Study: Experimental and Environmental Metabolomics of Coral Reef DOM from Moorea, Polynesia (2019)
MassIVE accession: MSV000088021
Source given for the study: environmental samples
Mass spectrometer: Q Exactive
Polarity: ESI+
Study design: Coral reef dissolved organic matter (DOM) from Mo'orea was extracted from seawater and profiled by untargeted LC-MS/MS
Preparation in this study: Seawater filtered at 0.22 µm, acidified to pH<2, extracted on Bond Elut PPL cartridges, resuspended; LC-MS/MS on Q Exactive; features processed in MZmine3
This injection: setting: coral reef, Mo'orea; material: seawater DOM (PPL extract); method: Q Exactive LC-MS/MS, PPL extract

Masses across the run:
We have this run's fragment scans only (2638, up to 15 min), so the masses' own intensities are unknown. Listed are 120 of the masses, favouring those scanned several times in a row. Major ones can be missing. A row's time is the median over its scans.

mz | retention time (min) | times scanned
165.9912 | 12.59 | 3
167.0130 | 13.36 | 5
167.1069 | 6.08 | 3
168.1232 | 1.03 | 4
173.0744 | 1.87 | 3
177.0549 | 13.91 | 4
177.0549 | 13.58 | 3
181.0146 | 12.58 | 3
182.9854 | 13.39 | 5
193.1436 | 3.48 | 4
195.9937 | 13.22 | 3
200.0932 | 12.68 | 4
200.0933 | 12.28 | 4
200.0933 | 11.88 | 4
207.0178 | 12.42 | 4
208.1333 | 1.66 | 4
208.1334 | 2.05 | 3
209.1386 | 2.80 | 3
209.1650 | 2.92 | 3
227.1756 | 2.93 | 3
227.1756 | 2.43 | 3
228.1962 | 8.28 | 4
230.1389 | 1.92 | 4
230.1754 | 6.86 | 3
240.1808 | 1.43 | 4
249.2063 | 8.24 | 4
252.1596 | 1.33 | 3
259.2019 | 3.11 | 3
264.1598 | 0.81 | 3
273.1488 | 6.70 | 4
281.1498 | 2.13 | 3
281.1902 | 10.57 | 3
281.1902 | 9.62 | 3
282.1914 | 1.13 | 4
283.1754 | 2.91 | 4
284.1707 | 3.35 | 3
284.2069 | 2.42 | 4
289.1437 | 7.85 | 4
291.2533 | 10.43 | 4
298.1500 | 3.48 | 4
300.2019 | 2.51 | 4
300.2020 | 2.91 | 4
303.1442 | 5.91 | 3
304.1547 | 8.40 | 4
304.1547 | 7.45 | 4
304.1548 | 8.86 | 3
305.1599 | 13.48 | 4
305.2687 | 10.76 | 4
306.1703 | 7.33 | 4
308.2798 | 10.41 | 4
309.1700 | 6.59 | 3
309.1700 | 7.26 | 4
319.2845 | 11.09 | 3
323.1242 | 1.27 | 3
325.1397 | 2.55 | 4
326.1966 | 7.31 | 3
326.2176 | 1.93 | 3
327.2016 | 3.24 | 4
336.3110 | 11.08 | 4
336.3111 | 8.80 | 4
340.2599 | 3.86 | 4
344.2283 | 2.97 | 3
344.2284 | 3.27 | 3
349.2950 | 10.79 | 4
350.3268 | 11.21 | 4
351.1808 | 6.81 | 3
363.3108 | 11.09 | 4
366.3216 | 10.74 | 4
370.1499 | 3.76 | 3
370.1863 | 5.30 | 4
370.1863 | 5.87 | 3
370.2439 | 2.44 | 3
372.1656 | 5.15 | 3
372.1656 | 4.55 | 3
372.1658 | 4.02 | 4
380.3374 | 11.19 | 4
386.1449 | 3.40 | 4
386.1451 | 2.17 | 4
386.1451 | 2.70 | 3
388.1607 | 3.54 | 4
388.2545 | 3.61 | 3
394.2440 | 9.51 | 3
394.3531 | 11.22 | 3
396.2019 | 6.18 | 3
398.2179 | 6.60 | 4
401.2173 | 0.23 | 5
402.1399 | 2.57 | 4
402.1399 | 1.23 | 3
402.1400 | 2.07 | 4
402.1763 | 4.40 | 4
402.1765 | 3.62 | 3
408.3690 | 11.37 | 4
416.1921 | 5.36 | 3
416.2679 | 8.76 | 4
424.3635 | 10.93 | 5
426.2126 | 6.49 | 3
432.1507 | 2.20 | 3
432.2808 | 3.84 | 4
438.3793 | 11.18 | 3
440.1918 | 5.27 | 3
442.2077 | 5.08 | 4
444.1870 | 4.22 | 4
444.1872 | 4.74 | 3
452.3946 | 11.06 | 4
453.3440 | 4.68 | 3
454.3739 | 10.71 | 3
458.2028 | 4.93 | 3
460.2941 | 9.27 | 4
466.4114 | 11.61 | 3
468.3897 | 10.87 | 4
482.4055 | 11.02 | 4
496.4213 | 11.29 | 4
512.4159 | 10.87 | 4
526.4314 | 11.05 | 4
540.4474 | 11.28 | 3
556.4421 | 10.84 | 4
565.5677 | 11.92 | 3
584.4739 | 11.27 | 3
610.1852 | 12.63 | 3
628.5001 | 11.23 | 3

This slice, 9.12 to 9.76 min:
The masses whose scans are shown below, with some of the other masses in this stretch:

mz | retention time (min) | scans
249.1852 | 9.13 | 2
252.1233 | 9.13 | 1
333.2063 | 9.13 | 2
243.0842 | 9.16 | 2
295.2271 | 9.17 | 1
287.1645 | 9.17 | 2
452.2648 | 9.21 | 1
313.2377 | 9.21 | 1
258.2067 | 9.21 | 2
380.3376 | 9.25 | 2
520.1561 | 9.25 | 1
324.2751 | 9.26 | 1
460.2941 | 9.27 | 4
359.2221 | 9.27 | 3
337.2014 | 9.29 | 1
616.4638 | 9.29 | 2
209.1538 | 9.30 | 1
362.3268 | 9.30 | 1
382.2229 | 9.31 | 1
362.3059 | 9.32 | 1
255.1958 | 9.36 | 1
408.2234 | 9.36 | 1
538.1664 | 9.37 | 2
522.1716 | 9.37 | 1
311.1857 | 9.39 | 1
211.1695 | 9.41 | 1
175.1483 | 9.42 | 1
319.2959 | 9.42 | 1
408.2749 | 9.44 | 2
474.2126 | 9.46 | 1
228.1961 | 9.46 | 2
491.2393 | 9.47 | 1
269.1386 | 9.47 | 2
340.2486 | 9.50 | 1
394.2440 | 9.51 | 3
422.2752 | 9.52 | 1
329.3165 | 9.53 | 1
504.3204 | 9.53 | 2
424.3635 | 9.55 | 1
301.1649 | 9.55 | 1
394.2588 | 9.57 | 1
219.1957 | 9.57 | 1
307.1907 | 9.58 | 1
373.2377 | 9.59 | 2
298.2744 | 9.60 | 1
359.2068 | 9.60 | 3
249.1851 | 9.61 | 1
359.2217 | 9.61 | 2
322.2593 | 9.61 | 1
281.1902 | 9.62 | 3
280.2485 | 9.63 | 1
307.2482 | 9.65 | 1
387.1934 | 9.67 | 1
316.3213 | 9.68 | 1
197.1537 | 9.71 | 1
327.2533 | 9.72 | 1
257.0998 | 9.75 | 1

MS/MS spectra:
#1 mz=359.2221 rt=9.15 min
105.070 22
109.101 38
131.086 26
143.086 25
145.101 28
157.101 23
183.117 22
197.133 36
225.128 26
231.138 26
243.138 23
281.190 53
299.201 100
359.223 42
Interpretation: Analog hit: 7-hydroxy-1,4a-dimethyl-9-oxo-7-propan-2-yl-2,3,4,4b,5,6,10,10a-octahydrophenanthrene-1-carboxylic acid | CC(C)C1(O)C=C2C(=O)CC3C(C)(C(=O)O)CCCC3(C)C2CC1 | [M+H-H2O]+ | delta +42.0106 | +C2H2O. 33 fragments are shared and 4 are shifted. Ion formula C22H31O4+. The formula is firmer than the structure.

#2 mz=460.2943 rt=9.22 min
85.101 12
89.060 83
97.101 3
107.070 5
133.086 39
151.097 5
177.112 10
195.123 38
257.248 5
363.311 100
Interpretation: Fragments: 363.311 C20H43O5+, 133.086 C6H13O3+, 89.060 C4H9O2+. [M+NH4]+ of C20H42O8S; probably CCCCCCCCCCCCOCCOCCOCCOCCOS(=O)(=O)O or a near isomer. Likely class: Organic sulfuric acids and derivatives.

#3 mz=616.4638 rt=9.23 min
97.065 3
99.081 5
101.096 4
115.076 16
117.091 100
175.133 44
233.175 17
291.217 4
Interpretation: Assigned product ions: 233.175 C12H25O4+, 175.133 C9H19O3+, 117.091 C6H13O2+. PPG (10), CC(O)COC(C)COC(C)COC(C)COC(C)COC(C)COC(C)COC(C)COC(C)COC(C)CO or a close isomer (C30H62O11, [M+NH4]+). Likely class: Organooxygen compounds.
Candidates for C30H62O11 [M+NH4]+, with the chance of each: PPG (10), CC(O)COC(C)COC(C)COC(C)COC(C)COC(C)COC(C)COC(C)COC(C)COC(C)CO (48%) | CC(O)COC(C)COC(C)COC(C)COC(C)COCC(C)OCC(C)OCC(C)OCC(C)OCC(C)O (10%) | none of these (42%)

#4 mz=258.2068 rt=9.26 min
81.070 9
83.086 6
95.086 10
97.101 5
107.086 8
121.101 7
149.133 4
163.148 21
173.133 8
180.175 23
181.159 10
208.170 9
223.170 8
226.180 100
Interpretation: Fragments: 226.180 C13H24NO2+, 180.175 C12H22N+, 163.148 C12H19+, 95.086 C7H11+. The ion is C14H28NO3+. Likely class: Fatty Acyls.

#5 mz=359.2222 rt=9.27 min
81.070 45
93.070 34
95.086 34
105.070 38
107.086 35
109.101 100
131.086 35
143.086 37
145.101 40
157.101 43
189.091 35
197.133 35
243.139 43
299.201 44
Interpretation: The ion is C22H31O4+.

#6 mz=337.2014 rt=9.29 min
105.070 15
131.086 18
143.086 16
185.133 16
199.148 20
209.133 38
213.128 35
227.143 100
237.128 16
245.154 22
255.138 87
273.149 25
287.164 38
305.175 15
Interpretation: The ion is C19H29O5+.

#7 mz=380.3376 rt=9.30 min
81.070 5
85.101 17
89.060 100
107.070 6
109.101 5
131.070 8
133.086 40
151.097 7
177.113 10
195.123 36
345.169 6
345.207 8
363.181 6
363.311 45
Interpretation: Losses from the precursor: NH3 to 363.311. [M+NH4]+ of C20H42O5; probably 3,6,9,12-Tetraoxatetracosan-1-ol, CCCCCCCCCCCCOCCOCCOCCOCCO or a near isomer. Likely class: Organooxygen compounds.

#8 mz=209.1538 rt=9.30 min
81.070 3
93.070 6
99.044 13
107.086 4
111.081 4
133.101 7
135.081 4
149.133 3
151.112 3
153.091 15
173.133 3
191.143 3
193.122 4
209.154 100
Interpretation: The ion is C13H21O2+.

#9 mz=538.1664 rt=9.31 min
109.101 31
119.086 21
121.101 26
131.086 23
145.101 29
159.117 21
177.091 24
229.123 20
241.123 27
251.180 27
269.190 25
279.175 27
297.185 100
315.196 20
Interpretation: Fragments with one fitting formula: 159.117 C12H15+, 145.101 C11H13+, 131.086 C10H11+, 121.101 C9H13+, 109.101 C8H13+.

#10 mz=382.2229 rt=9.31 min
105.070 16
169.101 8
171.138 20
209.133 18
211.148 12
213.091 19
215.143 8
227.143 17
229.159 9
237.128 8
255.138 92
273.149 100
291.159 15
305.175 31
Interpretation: Peaks explained: 273.149 C17H21O3+, 255.138 C17H19O2+. Ion C20H32NO6+, likely [M+NH4]+ of C20H28O6; structure open.

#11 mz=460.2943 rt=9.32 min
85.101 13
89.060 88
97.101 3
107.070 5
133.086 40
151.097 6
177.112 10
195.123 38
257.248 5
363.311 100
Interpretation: [M+NH4]+ of C20H42O8S; probably CCCCCCCCCCCCOCCOCCOCCOCCOS(=O)(=O)O or a near isomer. Likely class: Organic sulfuric acids and derivatives.

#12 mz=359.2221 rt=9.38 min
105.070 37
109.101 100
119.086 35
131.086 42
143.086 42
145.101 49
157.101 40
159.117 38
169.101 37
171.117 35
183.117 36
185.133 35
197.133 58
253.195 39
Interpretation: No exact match. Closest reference: 7-hydroxy-1,4a-dimethyl-9-oxo-7-propan-2-yl-2,3,4,4b,5,6,10,10a-octahydrophenanthrene-1-carboxylic acid, CC(C)C1(O)C=C2C(=O)CC3C(C)(C(=O)O)CCCC3(C)C2CC1 ([M+H-H2O]+ 317.2111), shifted by +42.0106 (+C2H2O). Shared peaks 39, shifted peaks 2. That gives C22H31O4+. Probably an acetyl group added; the site is not known. The formula is firmer than the structure.

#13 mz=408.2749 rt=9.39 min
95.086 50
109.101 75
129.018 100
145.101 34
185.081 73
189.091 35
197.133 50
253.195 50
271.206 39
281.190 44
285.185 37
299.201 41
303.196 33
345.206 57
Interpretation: Ion C23H38NO5+, likely [M+NH4]+ of C23H34O5; structure open.

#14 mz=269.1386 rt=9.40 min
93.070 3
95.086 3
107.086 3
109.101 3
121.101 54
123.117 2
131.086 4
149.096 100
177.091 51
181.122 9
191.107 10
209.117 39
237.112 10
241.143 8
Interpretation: Peaks explained: 149.096 C10H13O+, 121.101 C9H13+. The ion is C14H21O5+.

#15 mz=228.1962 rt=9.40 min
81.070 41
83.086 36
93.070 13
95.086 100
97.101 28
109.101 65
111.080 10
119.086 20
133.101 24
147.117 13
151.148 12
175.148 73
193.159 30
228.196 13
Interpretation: The ion is C13H26NO2+. Likely class: Fatty Acyls.

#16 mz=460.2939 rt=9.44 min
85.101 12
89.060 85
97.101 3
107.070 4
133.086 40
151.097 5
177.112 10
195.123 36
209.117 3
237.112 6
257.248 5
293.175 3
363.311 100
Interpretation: [M+NH4]+ of C20H42O8S; probably CCCCCCCCCCCCOCCOCCOCCOCCOS(=O)(=O)O or a near isomer. Likely class: Organic sulfuric acids and derivatives.

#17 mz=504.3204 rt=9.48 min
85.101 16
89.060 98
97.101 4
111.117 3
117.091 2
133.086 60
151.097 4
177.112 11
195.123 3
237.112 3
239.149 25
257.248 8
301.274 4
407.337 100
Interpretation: [M+NH4]+ of C22H46O9S; probably C12-alkyl-5-ethoxy-sulfate, CCCCCCCCCCCCOCCOCCOCCOCCOCCOS(=O)(=O)O or a near isomer. Likely class: Organic sulfuric acids and derivatives.

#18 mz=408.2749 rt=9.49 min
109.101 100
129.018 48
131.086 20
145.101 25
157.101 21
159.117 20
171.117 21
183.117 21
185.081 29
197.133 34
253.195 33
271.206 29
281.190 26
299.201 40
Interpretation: Ion C23H38NO5+, likely [M+NH4]+ of C23H34O5; structure open.

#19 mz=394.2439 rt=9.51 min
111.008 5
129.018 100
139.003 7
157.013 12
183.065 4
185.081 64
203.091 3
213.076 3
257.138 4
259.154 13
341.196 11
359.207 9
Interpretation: Fragments: 259.154 C13H23O5+, 185.081 C9H13O4+, 157.013 C6H5O5+, 129.018 C5H5O4+. Ion C18H36NO8+, likely [M+NH4]+ of C18H32O8; structure open. Likely class: Carboxylic acids and derivatives.

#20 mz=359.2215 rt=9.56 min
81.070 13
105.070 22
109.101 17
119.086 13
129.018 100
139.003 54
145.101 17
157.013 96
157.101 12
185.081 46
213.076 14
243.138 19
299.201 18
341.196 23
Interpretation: The ion is C22H31O4+.

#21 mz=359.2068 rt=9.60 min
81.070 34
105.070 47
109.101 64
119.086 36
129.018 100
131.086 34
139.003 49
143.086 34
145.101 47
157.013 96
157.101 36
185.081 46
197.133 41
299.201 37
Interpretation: Ion C18H31O7+, likely [M+H]+ of C18H30O7; structure open. Likely class: Carboxylic acids and derivatives.

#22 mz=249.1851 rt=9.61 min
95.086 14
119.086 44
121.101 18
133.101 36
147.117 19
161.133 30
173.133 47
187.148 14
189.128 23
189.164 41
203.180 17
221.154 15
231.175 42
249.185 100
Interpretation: Peaks explained: 231.175 C16H23O+, 189.164 C14H21+, 173.133 C13H17+, 119.086 C9H11+. The ion is C16H25O2+.

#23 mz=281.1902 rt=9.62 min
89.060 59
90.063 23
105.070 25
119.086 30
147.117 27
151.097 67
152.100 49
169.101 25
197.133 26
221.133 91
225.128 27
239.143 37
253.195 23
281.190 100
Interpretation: Losses from the precursor: CO to 253.195, C3H6 to 239.143, C4H8 to 225.128. The ion is C20H25O+. A better scan would help confirm this.

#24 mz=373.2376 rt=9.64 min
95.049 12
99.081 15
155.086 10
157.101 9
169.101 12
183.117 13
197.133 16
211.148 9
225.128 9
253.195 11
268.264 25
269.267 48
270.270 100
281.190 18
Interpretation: Tentative composition C23H33O4+. Some main peaks are unassigned, so the spectrum may be mixed.

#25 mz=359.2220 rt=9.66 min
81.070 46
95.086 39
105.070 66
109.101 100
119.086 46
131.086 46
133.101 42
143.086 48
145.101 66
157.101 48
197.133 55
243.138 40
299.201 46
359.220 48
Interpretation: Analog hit: a known compound | CC1(C(=O)O)CCCC2(C)C1CCC13CC(CCC21)C1(CO)OC31 | [M+H-H2O]+ | delta +42.0106 | +C2H2O. (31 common, 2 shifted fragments) That gives C22H31O4+. The scaffold is a hypothesis.

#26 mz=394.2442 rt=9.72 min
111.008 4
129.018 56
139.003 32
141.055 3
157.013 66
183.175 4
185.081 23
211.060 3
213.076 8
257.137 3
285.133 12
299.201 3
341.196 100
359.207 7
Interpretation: Fragment formulas: 359.207 C18H31O7+, 341.196 C18H29O6+, 213.076 C10H13O5+, 185.081 C9H13O4+, 157.013 C6H5O5+, 129.018 C5H5O4+. Ion C18H36NO8+, likely [M+NH4]+ of C18H32O8; structure open. Likely class: Carboxylic acids and derivatives.

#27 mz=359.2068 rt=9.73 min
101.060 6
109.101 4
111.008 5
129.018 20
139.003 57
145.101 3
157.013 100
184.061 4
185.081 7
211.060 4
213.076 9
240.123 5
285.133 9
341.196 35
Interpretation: Losses from the precursor: H2O to 341.196. Ion C18H31O7+, likely [M+H]+ of C18H30O7; structure open. Likely class: Carboxylic acids and derivatives.

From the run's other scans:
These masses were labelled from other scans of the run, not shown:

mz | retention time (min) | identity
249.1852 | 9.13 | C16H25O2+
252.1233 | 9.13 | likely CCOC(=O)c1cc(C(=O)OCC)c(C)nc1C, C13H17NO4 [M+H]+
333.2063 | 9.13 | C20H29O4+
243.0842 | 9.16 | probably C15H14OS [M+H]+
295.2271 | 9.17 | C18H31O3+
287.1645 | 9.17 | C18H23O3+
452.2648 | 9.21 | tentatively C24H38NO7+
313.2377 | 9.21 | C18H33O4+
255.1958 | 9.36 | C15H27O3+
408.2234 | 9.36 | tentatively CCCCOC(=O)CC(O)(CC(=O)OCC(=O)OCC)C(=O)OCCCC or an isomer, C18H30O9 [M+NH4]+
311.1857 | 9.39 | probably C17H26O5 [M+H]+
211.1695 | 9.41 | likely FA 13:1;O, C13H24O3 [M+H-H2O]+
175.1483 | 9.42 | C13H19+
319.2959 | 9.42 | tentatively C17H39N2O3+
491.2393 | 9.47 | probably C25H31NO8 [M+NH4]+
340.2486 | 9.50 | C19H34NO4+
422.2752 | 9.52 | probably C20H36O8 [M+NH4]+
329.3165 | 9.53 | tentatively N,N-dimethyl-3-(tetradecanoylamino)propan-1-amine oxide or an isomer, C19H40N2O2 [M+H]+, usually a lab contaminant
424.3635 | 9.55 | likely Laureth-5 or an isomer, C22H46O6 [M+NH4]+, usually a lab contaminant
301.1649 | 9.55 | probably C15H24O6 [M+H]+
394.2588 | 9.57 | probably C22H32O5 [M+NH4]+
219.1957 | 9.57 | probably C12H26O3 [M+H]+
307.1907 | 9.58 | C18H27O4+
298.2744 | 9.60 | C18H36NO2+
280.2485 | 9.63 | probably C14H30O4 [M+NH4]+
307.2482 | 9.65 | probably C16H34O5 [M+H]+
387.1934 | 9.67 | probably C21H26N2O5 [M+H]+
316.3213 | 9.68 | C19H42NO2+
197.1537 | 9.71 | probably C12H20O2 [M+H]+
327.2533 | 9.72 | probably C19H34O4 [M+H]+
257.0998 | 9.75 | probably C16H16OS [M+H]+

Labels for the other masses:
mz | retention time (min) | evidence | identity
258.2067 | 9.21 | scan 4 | C14H28NO3+
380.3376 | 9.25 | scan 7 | likely 3,6,9,12-Tetraoxatetracosan-1-ol or an isomer, C20H42O5 [M+NH4]+, usually a lab contaminant
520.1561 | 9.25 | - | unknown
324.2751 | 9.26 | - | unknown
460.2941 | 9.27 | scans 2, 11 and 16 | likely CCCCCCCCCCCCOCCOCCOCCOCCOS(=O)(=O)O or an isomer, C20H42O8S [M+NH4]+, usually a lab contaminant
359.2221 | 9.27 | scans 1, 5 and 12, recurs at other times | C22H31O4+ (perhaps background, or a peak's tail)
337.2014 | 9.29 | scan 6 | C19H29O5+
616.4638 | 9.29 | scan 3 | PPG (10) or an isomer, C30H62O11 [M+NH4]+, usually a lab contaminant
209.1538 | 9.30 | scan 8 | C13H21O2+
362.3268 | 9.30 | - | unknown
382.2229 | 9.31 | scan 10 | probably C20H28O6 [M+NH4]+
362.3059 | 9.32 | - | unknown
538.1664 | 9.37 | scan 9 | unknown
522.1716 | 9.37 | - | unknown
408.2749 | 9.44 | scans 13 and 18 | probably C23H34O5 [M+NH4]+
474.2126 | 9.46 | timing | probably [M+H]+ of the molecule that gives 491.2393 (C25H31NO8)
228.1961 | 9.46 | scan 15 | C13H26NO2+
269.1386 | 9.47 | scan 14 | C14H21O5+
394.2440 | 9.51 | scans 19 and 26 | probably C18H32O8 [M+NH4]+
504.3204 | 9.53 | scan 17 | likely C12-alkyl-5-ethoxy-sulfate or an isomer, C22H46O9S [M+NH4]+, usually a lab contaminant
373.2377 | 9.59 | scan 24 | tentatively C23H33O4+ (the spectrum may be mixed)
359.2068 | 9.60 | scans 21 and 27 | probably C18H30O7 [M+H]+
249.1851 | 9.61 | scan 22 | C16H25O2+
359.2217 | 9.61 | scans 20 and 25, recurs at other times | C22H31O4+ (perhaps background, or a peak's tail)
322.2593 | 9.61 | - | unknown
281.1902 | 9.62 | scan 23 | probably C20H25O+

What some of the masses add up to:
- At 9.47 min, 2 masses probably come from one molecule, C25H31NO8: 491.2393 [M+NH4]+ and 474.2126 [M+H]+.